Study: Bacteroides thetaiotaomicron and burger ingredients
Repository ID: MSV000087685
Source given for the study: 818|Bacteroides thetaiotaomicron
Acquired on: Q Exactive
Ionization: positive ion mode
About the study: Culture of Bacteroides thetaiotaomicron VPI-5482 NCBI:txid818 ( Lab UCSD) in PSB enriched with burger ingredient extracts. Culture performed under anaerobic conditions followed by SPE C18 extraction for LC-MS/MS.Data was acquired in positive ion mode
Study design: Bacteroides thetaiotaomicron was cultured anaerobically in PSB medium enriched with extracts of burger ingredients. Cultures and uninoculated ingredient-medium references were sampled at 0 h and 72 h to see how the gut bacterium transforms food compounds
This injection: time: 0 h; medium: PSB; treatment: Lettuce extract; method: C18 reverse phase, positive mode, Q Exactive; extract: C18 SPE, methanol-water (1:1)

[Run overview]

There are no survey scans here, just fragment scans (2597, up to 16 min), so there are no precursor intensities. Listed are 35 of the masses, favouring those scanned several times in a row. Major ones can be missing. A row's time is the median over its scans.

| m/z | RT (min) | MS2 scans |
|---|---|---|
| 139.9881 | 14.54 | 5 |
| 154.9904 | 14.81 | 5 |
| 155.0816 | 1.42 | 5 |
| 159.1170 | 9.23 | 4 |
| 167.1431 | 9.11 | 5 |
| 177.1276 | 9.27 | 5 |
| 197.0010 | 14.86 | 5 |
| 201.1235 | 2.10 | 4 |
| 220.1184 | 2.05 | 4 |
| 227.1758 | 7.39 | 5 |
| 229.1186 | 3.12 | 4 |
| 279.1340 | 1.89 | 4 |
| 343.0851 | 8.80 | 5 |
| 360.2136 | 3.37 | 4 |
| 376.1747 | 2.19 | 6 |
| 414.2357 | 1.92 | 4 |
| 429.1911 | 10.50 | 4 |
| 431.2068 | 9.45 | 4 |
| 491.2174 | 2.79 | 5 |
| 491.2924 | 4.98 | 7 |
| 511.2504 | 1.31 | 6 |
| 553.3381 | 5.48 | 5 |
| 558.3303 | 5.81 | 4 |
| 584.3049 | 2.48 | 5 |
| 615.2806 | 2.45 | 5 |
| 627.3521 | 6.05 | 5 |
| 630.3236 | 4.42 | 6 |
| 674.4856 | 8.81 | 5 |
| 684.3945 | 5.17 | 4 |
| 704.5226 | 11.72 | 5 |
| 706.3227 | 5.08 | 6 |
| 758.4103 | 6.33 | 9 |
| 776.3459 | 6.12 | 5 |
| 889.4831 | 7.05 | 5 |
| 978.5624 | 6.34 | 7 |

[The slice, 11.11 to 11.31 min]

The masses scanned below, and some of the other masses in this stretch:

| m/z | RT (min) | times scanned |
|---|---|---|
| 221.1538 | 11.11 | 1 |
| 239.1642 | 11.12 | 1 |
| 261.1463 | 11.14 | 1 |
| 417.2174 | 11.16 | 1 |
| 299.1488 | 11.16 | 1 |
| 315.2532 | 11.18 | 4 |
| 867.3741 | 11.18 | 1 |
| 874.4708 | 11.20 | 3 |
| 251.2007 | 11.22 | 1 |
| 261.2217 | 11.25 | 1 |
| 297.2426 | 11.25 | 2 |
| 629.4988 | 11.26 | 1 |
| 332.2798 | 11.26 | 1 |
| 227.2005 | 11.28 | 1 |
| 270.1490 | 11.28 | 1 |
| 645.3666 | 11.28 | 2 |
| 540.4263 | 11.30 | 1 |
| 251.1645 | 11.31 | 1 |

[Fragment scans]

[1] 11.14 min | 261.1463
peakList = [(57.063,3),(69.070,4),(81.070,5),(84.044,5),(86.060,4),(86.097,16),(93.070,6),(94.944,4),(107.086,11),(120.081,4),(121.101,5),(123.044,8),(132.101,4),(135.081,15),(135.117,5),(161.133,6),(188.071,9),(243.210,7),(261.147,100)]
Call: Small ions: 135.117 C10H15+, 135.081 C9H11O+, 123.044 C7H7O2+, 121.101 C9H13+, 107.086 C8H11+, 93.070 C7H9+, 86.097 C5H12N+, 86.060 C4H8NO+, 84.044 C4H6NO+, 81.070 C6H9+, 69.070 C5H9+. Commonly read as 86.097 (leucine or isoleucine immonium), 84.044 (glutamate or glutamine fragment), though other structures fit. Formula: undetermined. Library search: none.

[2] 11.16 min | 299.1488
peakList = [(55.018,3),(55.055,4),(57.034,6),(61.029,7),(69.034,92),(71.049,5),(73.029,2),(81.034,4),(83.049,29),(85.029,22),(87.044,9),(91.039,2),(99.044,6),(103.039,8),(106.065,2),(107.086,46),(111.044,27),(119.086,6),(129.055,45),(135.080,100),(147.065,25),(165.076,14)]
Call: Ion C15H23O6+, likely [M+H]+ of C15H22O6; structure open.
Chance of each structure for C15H22O6 [M+H]+:
Cc1ccc(C2OCC(O)C(C(O)C(O)CO)O2)cc1C: 14%
Cc1ccc(C2OC(CO)C(O)C(C(O)CO)O2)cc1C: 11%
Cc1ccc(C2OCC(O)C(C(O)C(O)CO)O2)c(C)c1: 5%
not listed: 70%
Peak formulas, by exact mass:
57.034 C3H5O+
61.029 C2H5O2+
69.034 C4H5O+
71.049 C4H7O+
83.049 C5H7O+
85.029 C4H5O2+
87.044 C4H7O2+
99.044 C5H7O2+
103.039 C4H7O3+
107.086 C8H11+
111.044 C6H7O2+
119.086 C9H11+
129.055 C6H9O3+
135.080 C9H11O+
147.065 C6H11O4+
165.076 C6H13O5+

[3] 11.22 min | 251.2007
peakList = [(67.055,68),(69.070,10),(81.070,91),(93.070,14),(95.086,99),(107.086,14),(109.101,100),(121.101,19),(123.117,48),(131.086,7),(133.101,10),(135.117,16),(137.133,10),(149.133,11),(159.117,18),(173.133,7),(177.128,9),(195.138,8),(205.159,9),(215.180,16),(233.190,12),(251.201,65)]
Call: Ion formula C16H27O2+; adduct and structure open.
Peak formulas, by exact mass:
67.055 C5H7+
69.070 C5H9+
81.070 C6H9+
93.070 C7H9+
95.086 C7H11+
107.086 C8H11+
109.101 C8H13+
121.101 C9H13+
123.117 C9H15+
131.086 C10H11+
133.101 C10H13+
135.117 C10H15+
137.133 C10H17+
149.133 C11H17+
173.133 C13H17+
177.128 C12H17O+ loss of C4H10O
195.138 C12H19O2+ loss of C4H8
205.159 C14H21O+ loss of C2H6O
215.180 C16H23+ loss of 2 H2O
233.190 C16H25O+ loss of H2O
251.201 C16H27O2+ precursor

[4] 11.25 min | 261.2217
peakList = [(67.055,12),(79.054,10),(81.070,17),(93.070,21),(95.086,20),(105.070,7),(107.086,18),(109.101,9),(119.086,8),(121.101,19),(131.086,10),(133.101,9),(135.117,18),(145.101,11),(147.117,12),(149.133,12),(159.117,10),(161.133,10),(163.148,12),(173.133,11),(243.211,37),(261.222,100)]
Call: Ion formula C18H29O+; adduct and structure open.
Peak formulas, by exact mass:
67.055 C5H7+
79.054 C6H7+
81.070 C6H9+
93.070 C7H9+
95.086 C7H11+
105.070 C8H9+
107.086 C8H11+
109.101 C8H13+
119.086 C9H11+
121.101 C9H13+
131.086 C10H11+
133.101 C10H13+
135.117 C10H15+
145.101 C11H13+
147.117 C11H15+
149.133 C11H17+
159.117 C12H15+
161.133 C12H17+
163.148 C12H19+ loss of C6H10O
173.133 C13H17+ loss of C5H12O
243.211 C18H27+ loss of H2O
261.222 C18H29O+ precursor

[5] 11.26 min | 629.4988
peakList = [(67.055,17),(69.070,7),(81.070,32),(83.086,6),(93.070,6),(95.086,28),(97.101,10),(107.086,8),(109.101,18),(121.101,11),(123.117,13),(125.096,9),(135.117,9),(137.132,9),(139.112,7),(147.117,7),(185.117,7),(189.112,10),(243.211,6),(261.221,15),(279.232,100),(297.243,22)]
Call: Ion formula C36H69O8+; adduct and structure open.
Peak formulas, by exact mass:
67.055 C5H7+
69.070 C5H9+
81.070 C6H9+
83.086 C6H11+
93.070 C7H9+
95.086 C7H11+
97.101 C7H13+
107.086 C8H11+
109.101 C8H13+
121.101 C9H13+
123.117 C9H15+
125.096 C8H13O+
135.117 C10H15+
137.132 C10H17+
139.112 C9H15O+
147.117 C11H15+
185.117 C10H17O3+
189.112 C9H17O4+
243.211 C18H27+
261.221 C18H29O+
279.232 C18H31O2+
297.243 C18H33O3+

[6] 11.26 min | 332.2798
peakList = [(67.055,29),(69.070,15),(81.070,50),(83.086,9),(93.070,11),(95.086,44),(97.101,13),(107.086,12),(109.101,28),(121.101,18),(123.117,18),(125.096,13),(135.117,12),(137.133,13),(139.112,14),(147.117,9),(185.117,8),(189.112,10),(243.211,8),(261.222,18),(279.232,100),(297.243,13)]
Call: Ion C18H38NO4+, likely [M+NH4]+ of C18H34O4; structure open.
Peak formulas, by exact mass:
67.055 C5H7+
69.070 C5H9+
81.070 C6H9+
83.086 C6H11+
93.070 C7H9+
95.086 C7H11+
97.101 C7H13+
107.086 C8H11+
109.101 C8H13+
121.101 C9H13+
123.117 C9H15+
125.096 C8H13O+
135.117 C10H15+
137.133 C10H17+
139.112 C9H15O+
147.117 C11H15+
189.112 C9H17O4+
243.211 C18H27+
261.222 C18H29O+
279.232 C18H31O2+ loss of 2 H2O + NH3
297.243 C18H33O3+ loss of H2O + NH3

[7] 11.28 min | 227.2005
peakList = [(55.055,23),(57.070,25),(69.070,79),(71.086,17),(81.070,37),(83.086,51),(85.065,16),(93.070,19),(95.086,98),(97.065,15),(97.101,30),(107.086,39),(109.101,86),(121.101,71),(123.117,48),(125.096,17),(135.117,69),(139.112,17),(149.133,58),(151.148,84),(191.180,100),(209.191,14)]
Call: C14H26O2, seen as [M+H]+: FA 14:1.
Peak formulas, by exact mass:
55.055 C4H7+
57.070 C4H9+
69.070 C5H9+
71.086 C5H11+
81.070 C6H9+
83.086 C6H11+
85.065 C5H9O+
93.070 C7H9+
95.086 C7H11+
97.065 C6H9O+
97.101 C7H13+
107.086 C8H11+
109.101 C8H13+
121.101 C9H13+
123.117 C9H15+
125.096 C8H13O+
139.112 C9H15O+ loss of C5H12O
149.133 C11H17+
191.180 C14H23+ loss of 2 H2O
209.191 C14H25O+ loss of H2O

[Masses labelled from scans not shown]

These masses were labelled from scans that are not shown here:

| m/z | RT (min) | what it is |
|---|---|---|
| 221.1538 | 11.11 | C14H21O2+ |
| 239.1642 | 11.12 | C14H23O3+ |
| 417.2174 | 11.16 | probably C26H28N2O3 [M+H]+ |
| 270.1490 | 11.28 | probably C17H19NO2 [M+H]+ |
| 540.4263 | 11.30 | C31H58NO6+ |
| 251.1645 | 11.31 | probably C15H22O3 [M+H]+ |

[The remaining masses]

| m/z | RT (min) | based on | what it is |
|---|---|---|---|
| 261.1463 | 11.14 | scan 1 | unknown |
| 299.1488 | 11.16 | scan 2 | probably C15H22O6 [M+H]+ |
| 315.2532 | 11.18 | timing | probably [M+H]+ of the molecule that gives 332.2798 (C18H34O4) |
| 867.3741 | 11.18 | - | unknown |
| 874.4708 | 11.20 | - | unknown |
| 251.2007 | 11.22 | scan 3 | C16H27O2+ |
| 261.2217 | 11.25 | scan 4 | C18H29O+ |
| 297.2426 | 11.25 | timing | probably [M+H-H2O]+ of the molecule that gives 332.2798 (C18H34O4) |
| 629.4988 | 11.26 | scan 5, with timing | probably [2M+H]+ of the molecule that gives 332.2798 (C18H34O4) |
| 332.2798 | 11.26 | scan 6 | probably C18H34O4 [M+NH4]+ |
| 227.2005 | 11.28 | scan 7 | putatively FA 14:1, C14H26O2 [M+H]+ |
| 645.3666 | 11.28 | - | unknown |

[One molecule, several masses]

- At 11.26 min, 4 masses probably come from one molecule, C18H34O4: 332.2798 [M+NH4]+, 315.2532 [M+H]+, 297.2426 [M+H-H2O]+ and 629.4988 [2M+H]+.